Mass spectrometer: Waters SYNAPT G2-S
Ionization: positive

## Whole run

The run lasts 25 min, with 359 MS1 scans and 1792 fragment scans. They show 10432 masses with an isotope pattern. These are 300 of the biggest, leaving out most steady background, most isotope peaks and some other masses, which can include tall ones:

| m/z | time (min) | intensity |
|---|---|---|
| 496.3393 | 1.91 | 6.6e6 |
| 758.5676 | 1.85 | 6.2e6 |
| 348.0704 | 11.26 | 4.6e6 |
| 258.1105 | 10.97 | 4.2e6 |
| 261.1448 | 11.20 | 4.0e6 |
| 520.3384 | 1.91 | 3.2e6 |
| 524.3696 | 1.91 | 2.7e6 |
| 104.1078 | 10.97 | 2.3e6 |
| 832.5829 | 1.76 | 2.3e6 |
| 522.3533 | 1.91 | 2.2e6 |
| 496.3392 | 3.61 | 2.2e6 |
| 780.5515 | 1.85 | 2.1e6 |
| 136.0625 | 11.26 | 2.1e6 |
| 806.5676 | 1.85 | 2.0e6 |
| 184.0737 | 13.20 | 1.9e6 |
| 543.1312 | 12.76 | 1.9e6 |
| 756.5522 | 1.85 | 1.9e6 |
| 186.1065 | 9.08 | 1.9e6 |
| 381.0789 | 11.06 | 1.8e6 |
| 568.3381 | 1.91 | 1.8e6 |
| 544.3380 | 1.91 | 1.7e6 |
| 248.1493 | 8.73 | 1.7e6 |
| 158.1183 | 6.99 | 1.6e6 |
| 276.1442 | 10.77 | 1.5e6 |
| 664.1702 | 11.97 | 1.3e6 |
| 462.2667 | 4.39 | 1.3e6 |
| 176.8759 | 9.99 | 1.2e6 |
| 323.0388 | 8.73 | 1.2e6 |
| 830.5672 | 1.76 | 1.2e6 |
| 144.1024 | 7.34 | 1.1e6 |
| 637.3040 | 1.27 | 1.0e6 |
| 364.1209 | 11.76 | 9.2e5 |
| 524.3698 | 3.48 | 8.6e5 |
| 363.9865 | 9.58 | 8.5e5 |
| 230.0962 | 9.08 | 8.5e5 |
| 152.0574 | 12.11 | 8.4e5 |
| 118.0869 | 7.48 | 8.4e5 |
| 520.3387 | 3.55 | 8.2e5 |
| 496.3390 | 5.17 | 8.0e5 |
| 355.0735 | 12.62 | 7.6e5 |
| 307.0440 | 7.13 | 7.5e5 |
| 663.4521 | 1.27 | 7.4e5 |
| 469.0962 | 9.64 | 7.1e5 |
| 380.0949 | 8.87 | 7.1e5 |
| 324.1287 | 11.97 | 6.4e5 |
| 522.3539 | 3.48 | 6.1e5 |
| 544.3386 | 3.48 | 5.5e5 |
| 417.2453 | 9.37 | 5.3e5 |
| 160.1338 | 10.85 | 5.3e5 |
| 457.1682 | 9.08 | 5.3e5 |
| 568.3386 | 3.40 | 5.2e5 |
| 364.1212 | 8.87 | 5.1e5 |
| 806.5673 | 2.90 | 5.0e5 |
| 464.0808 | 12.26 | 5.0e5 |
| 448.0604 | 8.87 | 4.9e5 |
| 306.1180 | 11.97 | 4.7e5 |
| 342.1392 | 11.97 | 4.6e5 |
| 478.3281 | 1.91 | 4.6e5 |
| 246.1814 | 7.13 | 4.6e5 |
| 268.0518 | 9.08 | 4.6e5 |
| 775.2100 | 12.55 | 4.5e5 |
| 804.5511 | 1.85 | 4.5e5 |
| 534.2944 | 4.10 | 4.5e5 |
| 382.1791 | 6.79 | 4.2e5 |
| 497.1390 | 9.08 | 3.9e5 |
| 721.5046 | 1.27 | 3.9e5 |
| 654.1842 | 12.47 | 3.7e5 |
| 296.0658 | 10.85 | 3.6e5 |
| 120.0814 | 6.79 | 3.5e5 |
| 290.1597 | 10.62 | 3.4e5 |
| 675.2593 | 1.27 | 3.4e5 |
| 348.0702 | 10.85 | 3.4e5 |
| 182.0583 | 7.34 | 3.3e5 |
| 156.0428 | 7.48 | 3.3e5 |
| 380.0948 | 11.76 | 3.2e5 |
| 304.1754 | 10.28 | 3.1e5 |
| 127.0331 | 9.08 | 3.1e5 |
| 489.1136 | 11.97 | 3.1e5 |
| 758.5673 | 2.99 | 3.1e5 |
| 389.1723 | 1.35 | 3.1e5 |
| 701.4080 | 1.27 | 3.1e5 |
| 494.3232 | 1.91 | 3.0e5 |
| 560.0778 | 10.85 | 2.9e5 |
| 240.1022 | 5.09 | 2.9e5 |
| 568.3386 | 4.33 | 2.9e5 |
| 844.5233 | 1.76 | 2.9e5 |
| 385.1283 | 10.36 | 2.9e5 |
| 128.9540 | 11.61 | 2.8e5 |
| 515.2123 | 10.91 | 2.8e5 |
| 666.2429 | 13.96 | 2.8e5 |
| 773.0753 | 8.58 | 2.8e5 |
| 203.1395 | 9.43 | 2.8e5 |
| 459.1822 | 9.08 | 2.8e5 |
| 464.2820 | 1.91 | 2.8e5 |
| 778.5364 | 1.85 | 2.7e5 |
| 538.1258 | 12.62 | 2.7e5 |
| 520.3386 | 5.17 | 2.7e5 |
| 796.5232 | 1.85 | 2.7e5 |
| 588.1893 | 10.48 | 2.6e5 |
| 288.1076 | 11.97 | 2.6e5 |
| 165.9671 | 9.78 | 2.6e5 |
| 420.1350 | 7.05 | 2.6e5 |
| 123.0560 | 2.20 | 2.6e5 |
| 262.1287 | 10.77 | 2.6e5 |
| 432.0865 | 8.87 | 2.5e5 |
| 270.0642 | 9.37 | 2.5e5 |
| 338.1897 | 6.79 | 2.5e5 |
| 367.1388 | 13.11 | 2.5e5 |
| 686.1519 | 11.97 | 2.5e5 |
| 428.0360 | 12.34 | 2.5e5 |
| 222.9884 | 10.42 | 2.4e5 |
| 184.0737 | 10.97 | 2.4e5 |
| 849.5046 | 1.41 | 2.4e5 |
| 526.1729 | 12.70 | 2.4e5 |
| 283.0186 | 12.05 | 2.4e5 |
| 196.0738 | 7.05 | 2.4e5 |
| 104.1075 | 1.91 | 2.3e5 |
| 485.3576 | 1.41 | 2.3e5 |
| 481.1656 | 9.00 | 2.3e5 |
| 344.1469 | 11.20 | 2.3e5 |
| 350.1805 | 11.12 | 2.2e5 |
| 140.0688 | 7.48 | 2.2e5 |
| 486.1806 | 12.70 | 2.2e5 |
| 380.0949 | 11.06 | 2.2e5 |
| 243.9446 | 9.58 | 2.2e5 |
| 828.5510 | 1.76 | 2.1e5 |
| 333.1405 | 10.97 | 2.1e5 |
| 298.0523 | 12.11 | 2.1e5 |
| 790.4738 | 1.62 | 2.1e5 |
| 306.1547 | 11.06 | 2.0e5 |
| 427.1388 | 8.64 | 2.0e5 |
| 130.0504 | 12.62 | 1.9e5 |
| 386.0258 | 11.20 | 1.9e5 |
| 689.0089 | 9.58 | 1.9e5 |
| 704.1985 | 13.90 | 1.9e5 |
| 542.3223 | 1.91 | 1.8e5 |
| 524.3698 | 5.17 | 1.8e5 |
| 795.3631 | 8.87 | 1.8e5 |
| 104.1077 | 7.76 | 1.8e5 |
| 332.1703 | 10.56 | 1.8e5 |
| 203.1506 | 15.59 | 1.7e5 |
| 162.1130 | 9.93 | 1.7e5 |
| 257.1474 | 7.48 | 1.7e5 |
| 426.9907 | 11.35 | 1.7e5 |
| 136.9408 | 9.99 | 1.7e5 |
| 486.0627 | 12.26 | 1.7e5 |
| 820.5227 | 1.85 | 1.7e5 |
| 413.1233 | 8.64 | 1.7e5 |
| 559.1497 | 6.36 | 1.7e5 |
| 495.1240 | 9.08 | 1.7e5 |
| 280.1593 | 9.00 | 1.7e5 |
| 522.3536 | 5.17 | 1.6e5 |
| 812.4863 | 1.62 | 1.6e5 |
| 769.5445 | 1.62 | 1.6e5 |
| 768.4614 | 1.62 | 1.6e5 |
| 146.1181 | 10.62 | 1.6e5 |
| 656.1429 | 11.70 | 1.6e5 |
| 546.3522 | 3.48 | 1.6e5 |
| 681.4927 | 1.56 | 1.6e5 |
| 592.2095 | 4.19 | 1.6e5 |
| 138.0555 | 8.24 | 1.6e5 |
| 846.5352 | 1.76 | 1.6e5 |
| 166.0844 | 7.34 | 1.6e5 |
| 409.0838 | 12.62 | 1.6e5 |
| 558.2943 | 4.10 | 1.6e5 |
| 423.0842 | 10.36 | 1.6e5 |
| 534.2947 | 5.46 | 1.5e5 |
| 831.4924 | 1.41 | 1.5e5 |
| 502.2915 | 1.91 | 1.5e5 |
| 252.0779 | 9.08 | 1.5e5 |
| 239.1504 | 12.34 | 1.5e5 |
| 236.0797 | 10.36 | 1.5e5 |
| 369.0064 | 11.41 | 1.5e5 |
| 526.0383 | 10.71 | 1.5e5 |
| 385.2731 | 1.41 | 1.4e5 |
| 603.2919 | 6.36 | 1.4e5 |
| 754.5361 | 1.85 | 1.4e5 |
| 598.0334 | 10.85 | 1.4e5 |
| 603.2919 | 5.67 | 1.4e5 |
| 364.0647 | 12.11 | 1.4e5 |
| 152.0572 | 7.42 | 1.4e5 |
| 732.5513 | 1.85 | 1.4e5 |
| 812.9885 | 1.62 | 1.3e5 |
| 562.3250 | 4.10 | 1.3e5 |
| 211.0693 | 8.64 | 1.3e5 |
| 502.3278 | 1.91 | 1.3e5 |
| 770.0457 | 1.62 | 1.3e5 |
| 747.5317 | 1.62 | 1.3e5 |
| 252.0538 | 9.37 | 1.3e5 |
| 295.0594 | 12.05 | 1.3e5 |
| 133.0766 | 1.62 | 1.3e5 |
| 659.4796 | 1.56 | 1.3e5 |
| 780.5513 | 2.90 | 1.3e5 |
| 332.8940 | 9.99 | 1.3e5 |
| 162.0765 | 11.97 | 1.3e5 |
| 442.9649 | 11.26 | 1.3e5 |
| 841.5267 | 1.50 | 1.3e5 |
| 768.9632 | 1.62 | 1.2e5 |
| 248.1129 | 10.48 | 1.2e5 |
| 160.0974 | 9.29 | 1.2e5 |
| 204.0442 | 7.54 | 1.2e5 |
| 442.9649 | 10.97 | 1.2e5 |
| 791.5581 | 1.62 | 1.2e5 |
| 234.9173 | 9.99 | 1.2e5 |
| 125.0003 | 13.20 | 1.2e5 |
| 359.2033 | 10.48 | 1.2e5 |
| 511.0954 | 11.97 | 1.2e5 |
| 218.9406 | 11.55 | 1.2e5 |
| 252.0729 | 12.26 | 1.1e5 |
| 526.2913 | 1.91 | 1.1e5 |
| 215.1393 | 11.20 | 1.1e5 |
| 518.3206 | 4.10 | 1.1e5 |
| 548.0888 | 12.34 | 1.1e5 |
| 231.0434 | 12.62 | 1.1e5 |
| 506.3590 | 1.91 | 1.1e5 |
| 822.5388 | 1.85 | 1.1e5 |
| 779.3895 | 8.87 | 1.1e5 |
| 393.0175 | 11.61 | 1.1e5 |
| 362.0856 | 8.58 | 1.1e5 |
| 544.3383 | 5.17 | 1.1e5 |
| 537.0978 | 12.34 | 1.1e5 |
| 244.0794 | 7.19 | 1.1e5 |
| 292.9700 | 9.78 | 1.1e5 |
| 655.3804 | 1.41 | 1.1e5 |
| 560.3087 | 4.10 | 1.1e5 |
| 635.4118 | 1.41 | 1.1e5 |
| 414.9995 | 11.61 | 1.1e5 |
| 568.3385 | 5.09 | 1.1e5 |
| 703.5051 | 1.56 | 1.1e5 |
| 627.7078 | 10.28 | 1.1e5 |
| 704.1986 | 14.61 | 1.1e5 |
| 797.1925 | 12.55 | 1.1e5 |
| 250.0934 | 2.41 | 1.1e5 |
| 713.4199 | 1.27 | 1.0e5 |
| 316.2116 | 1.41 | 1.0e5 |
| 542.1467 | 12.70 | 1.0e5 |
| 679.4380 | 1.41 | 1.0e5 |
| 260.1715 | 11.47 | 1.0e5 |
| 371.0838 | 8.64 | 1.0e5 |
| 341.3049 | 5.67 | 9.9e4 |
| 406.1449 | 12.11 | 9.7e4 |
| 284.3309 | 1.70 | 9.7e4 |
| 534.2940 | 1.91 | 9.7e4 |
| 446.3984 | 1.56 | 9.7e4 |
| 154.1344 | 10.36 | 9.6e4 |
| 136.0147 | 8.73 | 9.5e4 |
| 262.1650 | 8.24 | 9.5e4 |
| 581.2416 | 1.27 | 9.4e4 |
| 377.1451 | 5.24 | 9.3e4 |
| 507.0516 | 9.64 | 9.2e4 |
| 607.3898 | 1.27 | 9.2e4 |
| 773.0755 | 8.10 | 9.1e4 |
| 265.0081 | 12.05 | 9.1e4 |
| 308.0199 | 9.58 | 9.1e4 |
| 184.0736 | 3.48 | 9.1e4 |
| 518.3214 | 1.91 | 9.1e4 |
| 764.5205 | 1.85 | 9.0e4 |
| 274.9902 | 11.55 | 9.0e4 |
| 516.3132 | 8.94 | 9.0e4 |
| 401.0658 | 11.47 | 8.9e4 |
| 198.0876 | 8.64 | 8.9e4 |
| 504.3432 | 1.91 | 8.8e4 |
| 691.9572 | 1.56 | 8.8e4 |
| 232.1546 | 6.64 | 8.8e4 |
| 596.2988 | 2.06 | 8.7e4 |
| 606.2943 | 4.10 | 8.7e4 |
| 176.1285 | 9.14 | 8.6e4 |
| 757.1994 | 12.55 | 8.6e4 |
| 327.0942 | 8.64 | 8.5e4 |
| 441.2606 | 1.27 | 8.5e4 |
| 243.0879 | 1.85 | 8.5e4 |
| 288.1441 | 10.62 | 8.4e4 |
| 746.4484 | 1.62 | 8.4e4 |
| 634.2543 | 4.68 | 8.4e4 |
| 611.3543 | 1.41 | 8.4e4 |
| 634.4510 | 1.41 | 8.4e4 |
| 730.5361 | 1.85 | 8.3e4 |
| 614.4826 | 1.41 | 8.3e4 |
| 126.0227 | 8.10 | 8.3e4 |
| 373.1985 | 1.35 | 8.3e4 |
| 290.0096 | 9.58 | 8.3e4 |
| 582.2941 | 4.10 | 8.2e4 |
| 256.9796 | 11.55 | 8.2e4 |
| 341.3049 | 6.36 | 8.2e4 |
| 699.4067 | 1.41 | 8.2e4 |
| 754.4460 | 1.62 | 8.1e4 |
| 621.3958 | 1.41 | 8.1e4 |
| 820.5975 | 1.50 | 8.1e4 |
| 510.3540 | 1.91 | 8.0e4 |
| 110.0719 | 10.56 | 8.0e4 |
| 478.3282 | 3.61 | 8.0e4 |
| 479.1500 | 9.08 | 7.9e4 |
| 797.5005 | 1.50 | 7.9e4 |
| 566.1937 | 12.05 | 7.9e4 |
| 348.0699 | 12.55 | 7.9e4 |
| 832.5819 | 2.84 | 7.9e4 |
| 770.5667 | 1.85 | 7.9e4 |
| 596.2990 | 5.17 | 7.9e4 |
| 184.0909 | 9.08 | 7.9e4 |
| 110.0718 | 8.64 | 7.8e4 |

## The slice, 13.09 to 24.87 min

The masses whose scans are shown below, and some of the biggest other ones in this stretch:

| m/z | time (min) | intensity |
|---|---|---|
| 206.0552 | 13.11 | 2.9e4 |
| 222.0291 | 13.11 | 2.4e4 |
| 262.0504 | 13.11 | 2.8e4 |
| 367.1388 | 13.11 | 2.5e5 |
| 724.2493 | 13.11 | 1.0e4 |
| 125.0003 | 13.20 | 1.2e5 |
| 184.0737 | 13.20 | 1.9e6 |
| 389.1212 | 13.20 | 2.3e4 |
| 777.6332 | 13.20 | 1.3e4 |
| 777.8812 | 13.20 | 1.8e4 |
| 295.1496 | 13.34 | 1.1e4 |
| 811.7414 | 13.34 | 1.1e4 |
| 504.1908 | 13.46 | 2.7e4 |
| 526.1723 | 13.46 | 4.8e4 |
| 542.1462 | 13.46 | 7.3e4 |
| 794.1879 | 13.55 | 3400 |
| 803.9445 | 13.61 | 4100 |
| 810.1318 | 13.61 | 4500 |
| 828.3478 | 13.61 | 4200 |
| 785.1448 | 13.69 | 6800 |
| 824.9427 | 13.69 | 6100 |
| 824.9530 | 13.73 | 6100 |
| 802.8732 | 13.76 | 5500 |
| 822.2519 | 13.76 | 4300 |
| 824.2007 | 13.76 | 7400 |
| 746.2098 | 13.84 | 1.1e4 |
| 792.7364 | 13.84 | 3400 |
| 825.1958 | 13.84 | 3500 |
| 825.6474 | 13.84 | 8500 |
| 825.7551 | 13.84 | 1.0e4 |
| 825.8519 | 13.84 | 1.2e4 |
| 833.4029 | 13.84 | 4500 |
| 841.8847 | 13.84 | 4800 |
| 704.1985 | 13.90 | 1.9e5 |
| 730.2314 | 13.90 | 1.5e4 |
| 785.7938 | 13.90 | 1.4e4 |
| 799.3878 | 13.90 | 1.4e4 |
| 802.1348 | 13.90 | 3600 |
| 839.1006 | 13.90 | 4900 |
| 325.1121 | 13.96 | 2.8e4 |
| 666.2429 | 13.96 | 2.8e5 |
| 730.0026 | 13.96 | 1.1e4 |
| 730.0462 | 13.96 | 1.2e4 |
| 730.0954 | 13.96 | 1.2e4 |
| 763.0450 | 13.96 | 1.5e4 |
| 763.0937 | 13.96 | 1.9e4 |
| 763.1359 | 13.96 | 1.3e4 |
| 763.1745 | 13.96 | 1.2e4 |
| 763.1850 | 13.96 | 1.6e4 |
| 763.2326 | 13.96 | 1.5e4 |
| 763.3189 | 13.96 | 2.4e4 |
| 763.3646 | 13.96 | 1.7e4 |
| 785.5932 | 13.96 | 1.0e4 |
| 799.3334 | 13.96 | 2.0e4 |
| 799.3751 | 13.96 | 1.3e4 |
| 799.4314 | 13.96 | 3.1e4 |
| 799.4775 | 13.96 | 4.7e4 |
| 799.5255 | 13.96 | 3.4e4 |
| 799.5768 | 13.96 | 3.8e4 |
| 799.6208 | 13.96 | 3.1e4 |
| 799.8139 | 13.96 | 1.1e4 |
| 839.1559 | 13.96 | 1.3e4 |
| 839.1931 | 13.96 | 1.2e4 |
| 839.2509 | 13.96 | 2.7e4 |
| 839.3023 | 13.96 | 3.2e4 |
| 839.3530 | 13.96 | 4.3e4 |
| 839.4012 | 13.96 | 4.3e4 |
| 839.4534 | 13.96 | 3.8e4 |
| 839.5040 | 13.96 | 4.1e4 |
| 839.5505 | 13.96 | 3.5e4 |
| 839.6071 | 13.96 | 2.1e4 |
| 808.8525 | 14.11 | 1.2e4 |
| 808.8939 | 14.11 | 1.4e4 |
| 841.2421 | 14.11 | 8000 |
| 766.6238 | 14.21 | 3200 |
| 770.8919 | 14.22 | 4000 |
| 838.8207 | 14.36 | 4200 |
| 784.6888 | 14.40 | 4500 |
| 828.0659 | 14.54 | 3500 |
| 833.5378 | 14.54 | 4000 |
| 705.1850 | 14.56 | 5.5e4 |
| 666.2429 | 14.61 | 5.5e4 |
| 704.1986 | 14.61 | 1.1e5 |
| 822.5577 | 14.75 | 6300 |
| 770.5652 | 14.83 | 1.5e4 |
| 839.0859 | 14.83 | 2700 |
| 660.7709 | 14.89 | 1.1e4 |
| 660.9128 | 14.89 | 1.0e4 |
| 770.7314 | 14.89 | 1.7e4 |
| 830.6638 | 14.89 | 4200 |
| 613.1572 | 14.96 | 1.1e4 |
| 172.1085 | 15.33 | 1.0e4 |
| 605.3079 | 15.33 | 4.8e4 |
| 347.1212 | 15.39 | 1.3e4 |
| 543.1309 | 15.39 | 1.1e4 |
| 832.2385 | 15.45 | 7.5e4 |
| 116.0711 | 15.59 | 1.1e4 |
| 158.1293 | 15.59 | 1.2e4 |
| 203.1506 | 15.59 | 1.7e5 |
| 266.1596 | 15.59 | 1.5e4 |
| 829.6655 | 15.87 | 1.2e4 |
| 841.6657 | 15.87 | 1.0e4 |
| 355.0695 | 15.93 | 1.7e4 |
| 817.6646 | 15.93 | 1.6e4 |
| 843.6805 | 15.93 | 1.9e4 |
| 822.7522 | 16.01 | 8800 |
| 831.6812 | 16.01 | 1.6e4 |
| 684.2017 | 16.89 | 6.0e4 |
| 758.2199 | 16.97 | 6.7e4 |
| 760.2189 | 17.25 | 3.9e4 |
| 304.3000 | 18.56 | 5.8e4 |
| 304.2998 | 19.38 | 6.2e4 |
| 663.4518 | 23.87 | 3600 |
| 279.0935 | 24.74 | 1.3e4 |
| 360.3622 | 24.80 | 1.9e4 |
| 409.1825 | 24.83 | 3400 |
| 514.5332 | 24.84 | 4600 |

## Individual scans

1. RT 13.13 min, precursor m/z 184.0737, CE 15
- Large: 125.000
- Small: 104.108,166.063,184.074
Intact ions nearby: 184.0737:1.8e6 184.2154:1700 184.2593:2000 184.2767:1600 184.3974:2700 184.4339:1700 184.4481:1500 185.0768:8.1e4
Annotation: Ion formula C5H15NO4P+; adduct and structure open. May be an in-source fragment. Confidence 1.00.
Fragment ions:
  m/z 184.074 C5H15NO4P+ (precursor)
  m/z 166.063 C5H13NO3P+ (loss of H2O)
  m/z 125.000 C2H6O4P+ (loss of C3H9N)
  m/z 104.108 C5H14NO+ (loss of HPO3)

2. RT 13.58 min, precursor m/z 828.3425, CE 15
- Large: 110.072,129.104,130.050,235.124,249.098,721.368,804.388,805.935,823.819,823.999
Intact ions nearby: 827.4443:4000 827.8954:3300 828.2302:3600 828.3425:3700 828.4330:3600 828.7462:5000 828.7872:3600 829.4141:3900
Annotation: By mass alone: 130.050 C5H8NO3+, 129.104 C6H13N2O+, 110.072 C5H8N3+. Often a marker: 110.072 (histidine immonium); isomers are possible. The spectrum may be mixed.

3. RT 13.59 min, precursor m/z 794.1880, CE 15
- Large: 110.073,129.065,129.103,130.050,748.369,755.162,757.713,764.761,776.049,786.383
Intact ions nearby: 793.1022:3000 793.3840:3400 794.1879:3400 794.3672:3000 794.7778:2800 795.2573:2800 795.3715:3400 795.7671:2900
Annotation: By mass alone: 130.050 C5H8NO3+, 129.103 C6H13N2O+. The spectrum may be mixed.

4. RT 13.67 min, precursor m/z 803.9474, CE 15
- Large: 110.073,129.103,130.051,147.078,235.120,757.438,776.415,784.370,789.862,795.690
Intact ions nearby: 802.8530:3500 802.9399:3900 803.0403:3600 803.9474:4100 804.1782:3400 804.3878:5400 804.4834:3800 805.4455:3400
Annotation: By mass alone: 130.051 C5H8NO3+, 129.103 C6H13N2O+. The spectrum may be mixed.

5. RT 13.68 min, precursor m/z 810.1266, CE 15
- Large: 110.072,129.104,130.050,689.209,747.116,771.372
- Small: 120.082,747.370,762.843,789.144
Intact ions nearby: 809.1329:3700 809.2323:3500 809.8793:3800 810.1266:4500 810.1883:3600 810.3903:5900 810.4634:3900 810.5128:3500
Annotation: By mass alone: 130.050 C5H8NO3+, 120.082 C8H10N+, 110.072 C5H8N3+. Often a marker: 120.082 (phenylalanine immonium), 110.072 (histidine immonium); isomers are possible. The spectrum may be mixed.

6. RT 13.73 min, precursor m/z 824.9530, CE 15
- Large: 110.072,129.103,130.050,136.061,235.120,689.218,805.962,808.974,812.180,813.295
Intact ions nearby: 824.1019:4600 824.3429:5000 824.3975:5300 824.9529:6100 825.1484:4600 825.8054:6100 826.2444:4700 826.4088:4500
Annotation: By mass alone: 130.050 C5H8NO3+. The spectrum may be mixed.

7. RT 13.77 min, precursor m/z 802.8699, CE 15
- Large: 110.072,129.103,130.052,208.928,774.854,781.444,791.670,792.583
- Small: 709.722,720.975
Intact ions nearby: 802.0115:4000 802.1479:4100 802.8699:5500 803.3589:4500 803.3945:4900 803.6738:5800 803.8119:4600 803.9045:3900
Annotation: Not annotated. The spectrum may be mixed.

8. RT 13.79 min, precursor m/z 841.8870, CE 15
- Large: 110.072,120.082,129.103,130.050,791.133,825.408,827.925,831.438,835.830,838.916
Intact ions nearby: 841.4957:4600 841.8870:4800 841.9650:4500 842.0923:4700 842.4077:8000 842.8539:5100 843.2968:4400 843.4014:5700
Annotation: By mass alone: 129.103 C6H13N2O+, 120.082 C8H10N+, 110.072 C5H8N3+. Often a marker: 120.082 (phenylalanine immonium), 110.072 (histidine immonium); isomers are possible. The spectrum may be mixed.

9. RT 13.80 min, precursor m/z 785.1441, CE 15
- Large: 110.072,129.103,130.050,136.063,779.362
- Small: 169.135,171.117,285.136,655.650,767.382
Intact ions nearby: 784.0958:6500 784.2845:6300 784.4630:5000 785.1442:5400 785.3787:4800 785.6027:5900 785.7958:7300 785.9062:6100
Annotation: By mass alone: 169.135 C9H17N2O+, 130.050 C5H8NO3+, 129.103 C6H13N2O+, 110.072 C5H8N3+. Often a marker: 110.072 (histidine immonium); isomers are possible. The spectrum may be mixed.

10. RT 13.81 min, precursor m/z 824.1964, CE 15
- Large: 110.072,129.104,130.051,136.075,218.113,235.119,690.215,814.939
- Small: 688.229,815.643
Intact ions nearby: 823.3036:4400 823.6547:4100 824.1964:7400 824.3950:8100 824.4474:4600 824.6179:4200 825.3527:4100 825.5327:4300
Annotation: By mass alone: 130.051 C5H8NO3+. The spectrum may be mixed.

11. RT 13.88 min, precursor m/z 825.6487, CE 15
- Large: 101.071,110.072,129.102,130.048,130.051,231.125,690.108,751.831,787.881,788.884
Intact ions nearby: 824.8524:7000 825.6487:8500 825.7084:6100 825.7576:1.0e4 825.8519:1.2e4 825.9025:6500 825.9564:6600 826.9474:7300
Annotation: By mass alone: 130.051 C5H8NO3+, 110.072 C5H8N3+, 101.071 C4H9N2O+. Often a marker: 110.072 (histidine immonium); isomers are possible. The spectrum may be mixed.

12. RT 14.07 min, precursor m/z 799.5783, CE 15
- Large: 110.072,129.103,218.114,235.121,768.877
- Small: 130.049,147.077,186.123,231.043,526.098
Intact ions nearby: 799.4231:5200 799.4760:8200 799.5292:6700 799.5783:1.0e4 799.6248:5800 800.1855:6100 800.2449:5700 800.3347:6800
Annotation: By mass alone: 147.077 C5H11N2O3+, 129.103 C6H13N2O+, 110.072 C5H8N3+. Often a marker: 110.072 (histidine immonium); isomers are possible. The spectrum may be mixed.

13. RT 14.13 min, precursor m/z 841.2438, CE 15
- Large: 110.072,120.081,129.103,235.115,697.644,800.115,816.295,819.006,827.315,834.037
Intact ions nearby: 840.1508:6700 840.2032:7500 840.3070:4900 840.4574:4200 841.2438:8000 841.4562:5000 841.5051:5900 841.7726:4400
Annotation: By mass alone: 129.103 C6H13N2O+, 120.081 C8H10N+. Often a marker: 120.081 (phenylalanine immonium); isomers are possible. The spectrum may be mixed.

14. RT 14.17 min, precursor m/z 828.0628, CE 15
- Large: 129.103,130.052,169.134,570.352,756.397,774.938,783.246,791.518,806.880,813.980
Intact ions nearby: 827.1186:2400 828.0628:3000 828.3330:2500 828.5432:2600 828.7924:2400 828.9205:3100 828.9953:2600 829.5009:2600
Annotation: By mass alone: 169.134 C9H17N2O+, 129.103 C6H13N2O+. The spectrum may be mixed.

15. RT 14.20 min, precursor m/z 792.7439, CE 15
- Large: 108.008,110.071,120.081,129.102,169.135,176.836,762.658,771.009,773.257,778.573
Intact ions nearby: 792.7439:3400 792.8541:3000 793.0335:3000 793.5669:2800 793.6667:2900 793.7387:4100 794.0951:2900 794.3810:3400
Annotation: By mass alone: 169.135 C9H17N2O+, 120.081 C8H10N+, 110.071 C5H8N3+. Often a marker: 120.081 (phenylalanine immonium), 110.071 (histidine immonium); isomers are possible. The spectrum may be mixed.

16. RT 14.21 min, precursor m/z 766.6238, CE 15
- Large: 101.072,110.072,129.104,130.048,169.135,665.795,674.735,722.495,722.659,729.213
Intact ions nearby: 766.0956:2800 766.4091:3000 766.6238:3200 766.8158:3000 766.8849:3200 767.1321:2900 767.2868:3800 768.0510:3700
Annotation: By mass alone: 169.135 C9H17N2O+, 129.104 C6H13N2O+, 101.072 C4H9N2O+. The spectrum may be mixed.

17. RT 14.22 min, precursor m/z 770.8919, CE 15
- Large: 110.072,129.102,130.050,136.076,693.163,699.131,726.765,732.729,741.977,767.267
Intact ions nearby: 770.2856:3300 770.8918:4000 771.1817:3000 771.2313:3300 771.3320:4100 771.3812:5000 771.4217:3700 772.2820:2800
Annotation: By mass alone: 130.050 C5H8NO3+, 110.072 C5H8N3+. Often a marker: 110.072 (histidine immonium); isomers are possible. The spectrum may be mixed.

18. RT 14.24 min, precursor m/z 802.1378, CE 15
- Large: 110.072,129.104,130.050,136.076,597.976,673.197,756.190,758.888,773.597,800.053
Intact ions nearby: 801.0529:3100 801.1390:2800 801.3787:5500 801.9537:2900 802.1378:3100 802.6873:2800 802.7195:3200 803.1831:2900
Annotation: By mass alone: 110.072 C5H8N3+. Often a marker: 110.072 (histidine immonium); isomers are possible. The spectrum may be mixed.

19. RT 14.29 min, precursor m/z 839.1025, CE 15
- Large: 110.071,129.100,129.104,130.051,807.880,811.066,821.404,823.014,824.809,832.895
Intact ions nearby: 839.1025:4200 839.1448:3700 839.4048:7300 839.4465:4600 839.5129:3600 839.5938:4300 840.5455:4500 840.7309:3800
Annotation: By mass alone: 130.051 C5H8NO3+. The spectrum may be mixed.

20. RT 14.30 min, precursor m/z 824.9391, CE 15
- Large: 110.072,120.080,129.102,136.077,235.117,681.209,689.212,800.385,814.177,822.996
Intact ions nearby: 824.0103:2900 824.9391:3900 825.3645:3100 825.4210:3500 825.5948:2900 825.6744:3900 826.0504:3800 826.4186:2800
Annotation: No annotation. The spectrum may be mixed.

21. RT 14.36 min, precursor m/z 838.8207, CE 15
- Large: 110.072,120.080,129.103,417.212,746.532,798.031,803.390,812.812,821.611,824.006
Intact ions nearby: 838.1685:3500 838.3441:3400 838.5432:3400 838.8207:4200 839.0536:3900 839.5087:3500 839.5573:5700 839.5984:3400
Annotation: By mass alone: 110.072 C5H8N3+. Often a marker: 110.072 (histidine immonium); isomers are possible. The spectrum may be mixed.

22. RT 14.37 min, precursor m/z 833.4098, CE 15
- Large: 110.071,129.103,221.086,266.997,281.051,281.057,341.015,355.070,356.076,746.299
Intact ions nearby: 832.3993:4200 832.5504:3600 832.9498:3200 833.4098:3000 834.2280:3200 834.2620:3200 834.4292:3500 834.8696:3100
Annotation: By mass alone: 129.103 C6H13N2O+. The spectrum may be mixed.

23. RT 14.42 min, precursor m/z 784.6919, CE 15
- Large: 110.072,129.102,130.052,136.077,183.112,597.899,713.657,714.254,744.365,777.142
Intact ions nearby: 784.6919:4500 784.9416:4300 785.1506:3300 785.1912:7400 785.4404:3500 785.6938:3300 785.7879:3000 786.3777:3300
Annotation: By mass alone: 136.077 C8H10NO+. Often a marker: 136.077 (tyrosine immonium); isomers are possible. The spectrum may be mixed.

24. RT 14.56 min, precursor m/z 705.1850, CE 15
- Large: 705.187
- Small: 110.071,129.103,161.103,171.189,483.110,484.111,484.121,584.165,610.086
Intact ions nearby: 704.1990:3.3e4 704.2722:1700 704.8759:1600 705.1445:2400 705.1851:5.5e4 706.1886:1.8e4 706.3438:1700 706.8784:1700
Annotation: Formula only (level 4): C28H31F3N4O14, [M+H]+.
Fragment ions:
  m/z 705.187 C28H32F3N4O14+ (precursor)
  m/z 161.103 C5H13N4O2+
  m/z 129.103 C6H13N2O+
  m/z 110.071 C5H8N3+

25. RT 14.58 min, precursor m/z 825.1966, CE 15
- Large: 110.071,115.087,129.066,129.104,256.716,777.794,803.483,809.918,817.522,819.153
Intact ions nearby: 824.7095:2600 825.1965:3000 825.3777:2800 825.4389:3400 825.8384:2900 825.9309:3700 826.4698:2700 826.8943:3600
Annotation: By mass alone: 129.066 C5H9N2O2+, 115.087 C5H11N2O+. The spectrum may be mixed.

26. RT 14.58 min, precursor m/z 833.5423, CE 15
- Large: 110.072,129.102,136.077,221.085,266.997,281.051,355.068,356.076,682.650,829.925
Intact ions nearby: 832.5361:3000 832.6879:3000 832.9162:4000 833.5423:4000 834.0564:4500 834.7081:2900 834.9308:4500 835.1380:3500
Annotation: By mass alone: 110.072 C5H8N3+. Often a marker: 110.072 (histidine immonium); isomers are possible. The spectrum may be mixed.

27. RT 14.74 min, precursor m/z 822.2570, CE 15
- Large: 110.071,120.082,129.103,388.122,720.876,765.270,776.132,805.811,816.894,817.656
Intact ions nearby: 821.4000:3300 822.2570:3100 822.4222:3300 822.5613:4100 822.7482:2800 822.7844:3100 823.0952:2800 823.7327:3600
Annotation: By mass alone: 129.103 C6H13N2O+, 120.082 C8H10N+, 110.071 C5H8N3+. Often a marker: 120.082 (phenylalanine immonium), 110.071 (histidine immonium); isomers are possible. The spectrum may be mixed.

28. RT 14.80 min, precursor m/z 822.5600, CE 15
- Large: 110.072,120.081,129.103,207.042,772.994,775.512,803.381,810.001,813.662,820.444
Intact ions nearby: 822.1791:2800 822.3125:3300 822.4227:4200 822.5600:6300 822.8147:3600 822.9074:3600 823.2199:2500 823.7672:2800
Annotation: By mass alone: 129.103 C6H13N2O+, 120.081 C8H10N+. Often a marker: 120.081 (phenylalanine immonium); isomers are possible. The spectrum may be mixed.

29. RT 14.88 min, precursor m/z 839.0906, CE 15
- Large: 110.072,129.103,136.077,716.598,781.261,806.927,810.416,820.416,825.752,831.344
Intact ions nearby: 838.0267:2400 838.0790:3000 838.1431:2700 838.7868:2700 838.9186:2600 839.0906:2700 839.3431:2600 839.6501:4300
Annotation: By mass alone: 136.077 C8H10NO+, 129.103 C6H13N2O+. Often a marker: 136.077 (tyrosine immonium); isomers are possible. The spectrum may be mixed.

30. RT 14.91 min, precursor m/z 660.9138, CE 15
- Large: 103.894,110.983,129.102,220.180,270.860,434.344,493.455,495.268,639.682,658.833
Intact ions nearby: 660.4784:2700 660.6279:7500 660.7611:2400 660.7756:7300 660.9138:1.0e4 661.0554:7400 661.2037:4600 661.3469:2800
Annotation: Not annotated. The spectrum may be mixed.

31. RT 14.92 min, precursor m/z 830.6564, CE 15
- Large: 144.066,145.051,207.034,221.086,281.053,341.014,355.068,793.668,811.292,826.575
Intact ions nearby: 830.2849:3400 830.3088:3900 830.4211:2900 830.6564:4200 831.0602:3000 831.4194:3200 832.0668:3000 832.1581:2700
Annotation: By mass alone: 144.066 C6H10NO3+. The spectrum may be mixed.

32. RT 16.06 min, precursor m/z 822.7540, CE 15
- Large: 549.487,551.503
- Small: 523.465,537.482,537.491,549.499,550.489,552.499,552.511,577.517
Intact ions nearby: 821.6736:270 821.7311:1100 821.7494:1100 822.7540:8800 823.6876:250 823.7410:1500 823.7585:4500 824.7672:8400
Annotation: Level 3: TG 48:1 | C51H96O6 | [M+NH4]+. Sum composition; the individual chains are not resolved.
Fragment ions:
  m/z 552.499 C34H66NO4+
  m/z 551.503 C35H67O4+
  m/z 537.491 C34H65O4+

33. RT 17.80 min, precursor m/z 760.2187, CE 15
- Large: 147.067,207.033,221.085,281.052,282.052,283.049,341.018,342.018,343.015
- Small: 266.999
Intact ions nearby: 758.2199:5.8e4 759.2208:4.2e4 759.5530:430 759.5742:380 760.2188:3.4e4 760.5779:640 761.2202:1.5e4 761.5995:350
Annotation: Reads as siloxane background ion. Confidence 0.95.

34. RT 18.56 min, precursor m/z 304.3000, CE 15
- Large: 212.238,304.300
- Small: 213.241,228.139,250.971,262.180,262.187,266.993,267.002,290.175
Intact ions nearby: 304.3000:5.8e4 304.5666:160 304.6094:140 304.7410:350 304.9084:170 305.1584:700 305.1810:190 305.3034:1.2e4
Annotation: Benzododecinium, CCCCCCCCCCCC[N+](C)(C)Cc1ccccc1 or a close isomer (C21H38N, [M]+). Confidence 0.95. Likely class: Benzene and substituted derivatives.
Fragment ions:
  m/z 304.300 C21H38N+ (precursor)
  m/z 212.238 C14H30N+ (loss of C7H8)

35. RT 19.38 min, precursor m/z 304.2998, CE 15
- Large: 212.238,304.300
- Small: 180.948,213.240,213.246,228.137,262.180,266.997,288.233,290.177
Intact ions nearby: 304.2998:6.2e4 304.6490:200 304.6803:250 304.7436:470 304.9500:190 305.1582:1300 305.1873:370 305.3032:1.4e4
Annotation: Benzododecinium, CCCCCCCCCCCC[N+](C)(C)Cc1ccccc1 or a close isomer (C21H38N, [M]+). Confidence 0.96. Likely class: Benzene and substituted derivatives.
Fragment ions:
  m/z 304.300 C21H38N+ (precursor)
  m/z 212.238 C14H30N+ (loss of C7H8)

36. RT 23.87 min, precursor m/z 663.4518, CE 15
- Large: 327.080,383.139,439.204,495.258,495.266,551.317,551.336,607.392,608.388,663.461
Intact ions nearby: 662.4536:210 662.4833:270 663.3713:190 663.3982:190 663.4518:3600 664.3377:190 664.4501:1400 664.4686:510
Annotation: Ion formula C42H64O4P+; adduct and structure open. Confidence 0.97. Likely class: Organic phosphoric acids and derivatives.
Fragment ions:
  m/z 663.461 C42H64O4P+ (precursor)
  m/z 607.392 C38H56O4P+ (loss of C4H8)
  m/z 495.266 C30H40O4P+
  m/z 439.204 C26H32O4P+
  m/z 327.080 C18H16O4P+
Candidates for C42H63O4P [M+H]+, with the chance of each:
  Tris(2,4-di-tert-butylphenyl)phosphate, CC(C)(C)c1ccc(OP(=O)(Oc2ccc(C(C)(C)C)cc2C(C)(C)C)Oc2ccc(C(C)(C)C)cc2C(C)(C)C)c(C(C)(C)C)c1: 0.21
  other: 0.79

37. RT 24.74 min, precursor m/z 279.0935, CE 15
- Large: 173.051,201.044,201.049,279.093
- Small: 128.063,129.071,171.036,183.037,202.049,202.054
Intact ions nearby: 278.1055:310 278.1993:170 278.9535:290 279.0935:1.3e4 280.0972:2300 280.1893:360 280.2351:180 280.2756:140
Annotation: Ion formula C18H16OP+; adduct and structure open. This scan alone may not settle the call. Much of the strong signal is not assigned to this ion.

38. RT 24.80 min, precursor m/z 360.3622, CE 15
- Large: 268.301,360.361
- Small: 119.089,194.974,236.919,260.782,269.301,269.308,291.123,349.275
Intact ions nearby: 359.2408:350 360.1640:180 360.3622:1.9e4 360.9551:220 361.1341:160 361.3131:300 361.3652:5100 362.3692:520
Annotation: [M]+ of C25H46N; a weak lead is Cetalkonium, CCCCCCCCCCCCCCCC[N+](C)(C)Cc1ccccc1 or something close to it. Confidence 0.56. Likely class: Benzene and substituted derivatives.
Fragment ions:
  m/z 360.361 C25H46N+ (precursor)
  m/z 268.301 C18H38N+ (loss of C7H8)

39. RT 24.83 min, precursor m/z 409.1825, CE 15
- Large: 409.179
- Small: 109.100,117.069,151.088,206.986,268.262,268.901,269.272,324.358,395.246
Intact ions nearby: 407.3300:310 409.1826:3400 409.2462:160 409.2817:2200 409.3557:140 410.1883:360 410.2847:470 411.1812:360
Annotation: By mass alone: 151.088 C8H11N2O+. The spectrum may be mixed.

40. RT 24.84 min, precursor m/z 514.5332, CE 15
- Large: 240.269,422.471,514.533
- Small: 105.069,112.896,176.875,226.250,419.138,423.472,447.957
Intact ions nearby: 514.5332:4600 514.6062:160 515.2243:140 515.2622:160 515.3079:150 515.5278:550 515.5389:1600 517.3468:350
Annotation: Ion formula probably C36H68N+. This scan alone may not settle the call.

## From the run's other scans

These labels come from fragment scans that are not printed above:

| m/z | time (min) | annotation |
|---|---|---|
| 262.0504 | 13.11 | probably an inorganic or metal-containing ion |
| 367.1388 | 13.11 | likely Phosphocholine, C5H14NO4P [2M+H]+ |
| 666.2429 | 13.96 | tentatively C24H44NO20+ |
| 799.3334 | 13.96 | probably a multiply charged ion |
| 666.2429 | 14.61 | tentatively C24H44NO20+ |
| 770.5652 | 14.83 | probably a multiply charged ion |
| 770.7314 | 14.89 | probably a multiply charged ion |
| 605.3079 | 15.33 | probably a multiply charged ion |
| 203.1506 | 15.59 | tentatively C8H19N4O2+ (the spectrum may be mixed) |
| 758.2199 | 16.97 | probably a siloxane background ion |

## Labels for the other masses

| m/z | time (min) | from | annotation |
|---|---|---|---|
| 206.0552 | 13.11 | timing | probably [M+Na]+ of the molecule that gives 367.1388 (likely Phosphocholine) |
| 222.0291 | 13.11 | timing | probably [M+K]+ of the molecule that gives 367.1388 (likely Phosphocholine) |
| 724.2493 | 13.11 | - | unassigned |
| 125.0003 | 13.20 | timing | probably an in-source fragment of the molecule that gives 184.0737 (C5H14NO4P) |
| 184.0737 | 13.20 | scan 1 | C5H15NO4P+, which with 389.1212 and 125.0003 fits [M+H]+ of C5H14NO4P |
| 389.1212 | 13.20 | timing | probably [2M+Na]+ of the molecule that gives 184.0737 (C5H14NO4P) |
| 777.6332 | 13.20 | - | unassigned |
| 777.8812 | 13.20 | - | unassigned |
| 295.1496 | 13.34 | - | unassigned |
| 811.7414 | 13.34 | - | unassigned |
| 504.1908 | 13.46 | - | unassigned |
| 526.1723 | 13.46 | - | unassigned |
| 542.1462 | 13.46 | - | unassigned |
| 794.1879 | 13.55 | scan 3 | unassigned |
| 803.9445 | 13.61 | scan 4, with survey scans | probably an isotope peak of 803.2557 |
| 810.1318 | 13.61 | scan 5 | unassigned |
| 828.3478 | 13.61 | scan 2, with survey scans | probably an isotope peak of 827.6891 |
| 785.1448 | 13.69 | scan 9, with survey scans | probably an isotope peak of 784.8051 |
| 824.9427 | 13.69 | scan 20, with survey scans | probably an isotope peak of 824.2817 |
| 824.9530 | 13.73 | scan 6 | unassigned |
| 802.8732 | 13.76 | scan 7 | unassigned |
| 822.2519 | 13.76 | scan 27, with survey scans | probably an isotope peak of 821.7585 |
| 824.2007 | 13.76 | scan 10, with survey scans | probably an isotope peak of 823.8542 |
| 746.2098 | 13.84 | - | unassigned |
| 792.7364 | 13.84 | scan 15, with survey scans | probably an isotope peak of 791.7311 |
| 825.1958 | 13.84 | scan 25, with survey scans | probably an isotope peak of 824.5159 |
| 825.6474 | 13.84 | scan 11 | unassigned |
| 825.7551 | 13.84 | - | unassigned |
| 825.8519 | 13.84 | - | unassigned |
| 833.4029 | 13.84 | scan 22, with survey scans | probably an isotope peak of 832.4021 |
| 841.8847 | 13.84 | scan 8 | unassigned |
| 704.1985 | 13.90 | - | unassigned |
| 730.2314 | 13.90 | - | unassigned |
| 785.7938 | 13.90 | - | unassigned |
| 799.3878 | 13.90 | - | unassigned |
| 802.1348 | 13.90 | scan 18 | unassigned |
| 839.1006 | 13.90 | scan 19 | unassigned |
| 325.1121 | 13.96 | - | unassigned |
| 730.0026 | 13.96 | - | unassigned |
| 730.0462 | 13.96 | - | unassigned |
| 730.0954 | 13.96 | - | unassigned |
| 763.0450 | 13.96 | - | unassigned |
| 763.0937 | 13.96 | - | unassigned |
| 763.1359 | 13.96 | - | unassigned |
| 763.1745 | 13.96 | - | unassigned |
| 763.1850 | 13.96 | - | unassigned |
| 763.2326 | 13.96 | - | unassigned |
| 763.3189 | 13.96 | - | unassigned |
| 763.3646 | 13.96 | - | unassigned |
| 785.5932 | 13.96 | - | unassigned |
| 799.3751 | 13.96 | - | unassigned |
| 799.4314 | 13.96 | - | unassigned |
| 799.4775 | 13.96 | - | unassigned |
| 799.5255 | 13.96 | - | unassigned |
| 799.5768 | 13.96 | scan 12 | unassigned |
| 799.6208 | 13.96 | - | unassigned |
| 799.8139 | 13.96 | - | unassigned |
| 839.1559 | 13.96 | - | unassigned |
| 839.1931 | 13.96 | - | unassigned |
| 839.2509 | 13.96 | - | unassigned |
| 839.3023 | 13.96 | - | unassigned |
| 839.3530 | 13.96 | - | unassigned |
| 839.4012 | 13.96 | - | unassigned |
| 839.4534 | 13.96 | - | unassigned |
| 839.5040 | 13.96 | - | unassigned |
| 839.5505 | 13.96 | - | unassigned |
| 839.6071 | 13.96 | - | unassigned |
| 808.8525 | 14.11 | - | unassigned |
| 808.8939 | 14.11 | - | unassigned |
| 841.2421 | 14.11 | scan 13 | unassigned |
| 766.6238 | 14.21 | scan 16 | unassigned |
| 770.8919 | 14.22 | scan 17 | unassigned |
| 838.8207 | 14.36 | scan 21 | unassigned |
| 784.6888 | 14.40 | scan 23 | unassigned |
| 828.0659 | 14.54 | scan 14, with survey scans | probably an isotope peak of 827.5678 |
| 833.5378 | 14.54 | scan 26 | unassigned |
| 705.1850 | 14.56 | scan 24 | probably C28H31F3N4O14 [M+H]+ |
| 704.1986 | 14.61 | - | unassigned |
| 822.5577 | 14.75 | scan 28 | unassigned |
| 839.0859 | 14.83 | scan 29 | unassigned |
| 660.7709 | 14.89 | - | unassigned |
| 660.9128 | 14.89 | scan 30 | unassigned |
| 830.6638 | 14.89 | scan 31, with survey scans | probably an isotope peak of 830.1621 |
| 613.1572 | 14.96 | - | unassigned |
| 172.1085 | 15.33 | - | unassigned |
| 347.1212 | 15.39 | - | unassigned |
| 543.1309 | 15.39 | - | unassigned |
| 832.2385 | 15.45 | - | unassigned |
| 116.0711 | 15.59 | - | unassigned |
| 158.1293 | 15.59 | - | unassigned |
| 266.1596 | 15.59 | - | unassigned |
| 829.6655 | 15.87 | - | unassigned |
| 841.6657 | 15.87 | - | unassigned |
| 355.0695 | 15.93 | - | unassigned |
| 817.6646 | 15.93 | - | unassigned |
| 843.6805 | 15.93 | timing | probably [M+K]+ of the molecule that gives 822.7522 (TG 48:1) |
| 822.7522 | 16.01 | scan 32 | TG 48:1, C51H96O6 [M+NH4]+ |
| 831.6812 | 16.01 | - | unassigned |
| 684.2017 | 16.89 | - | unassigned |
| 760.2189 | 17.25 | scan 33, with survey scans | probably an isotope peak of 758.2199 |
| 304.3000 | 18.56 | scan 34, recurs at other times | Benzododecinium or an isomer, C21H38N [M]+, usually a lab contaminant (perhaps background, or a peak's tail) |
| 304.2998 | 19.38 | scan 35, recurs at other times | Benzododecinium or an isomer, C21H38N [M]+, usually a lab contaminant (perhaps background, or a peak's tail) |
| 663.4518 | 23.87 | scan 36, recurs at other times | C42H64O4P+ (perhaps background, or a peak's tail) |
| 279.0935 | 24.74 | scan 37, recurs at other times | probably C18H16OP+ (the spectrum may be mixed) (perhaps background, or a peak's tail) |
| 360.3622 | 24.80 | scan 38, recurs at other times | tentatively Cetalkonium or an isomer, C25H46N [M]+, usually a lab contaminant (perhaps background, or a peak's tail) |
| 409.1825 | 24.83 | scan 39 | unassigned |
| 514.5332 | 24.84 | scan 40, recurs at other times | tentatively C36H68N+ (perhaps background, or a peak's tail) |

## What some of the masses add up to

- At 13.11 min, 3 masses probably come from one molecule, likely Phosphocholine (C5H14NO4P): 367.1388 [2M+H]+, 206.0552 [M+Na]+ and 222.0291 [M+K]+.
- At 13.20 min, 3 masses probably come from one molecule, C5H14NO4P: 184.0737 [M+H]+, 389.1212 [2M+Na]+ and 125.0003 fragment.
- At 16.01 min, 2 masses probably come from one molecule, TG 48:1 (C51H96O6): 822.7522 [M+NH4]+ and 843.6805 [M+K]+.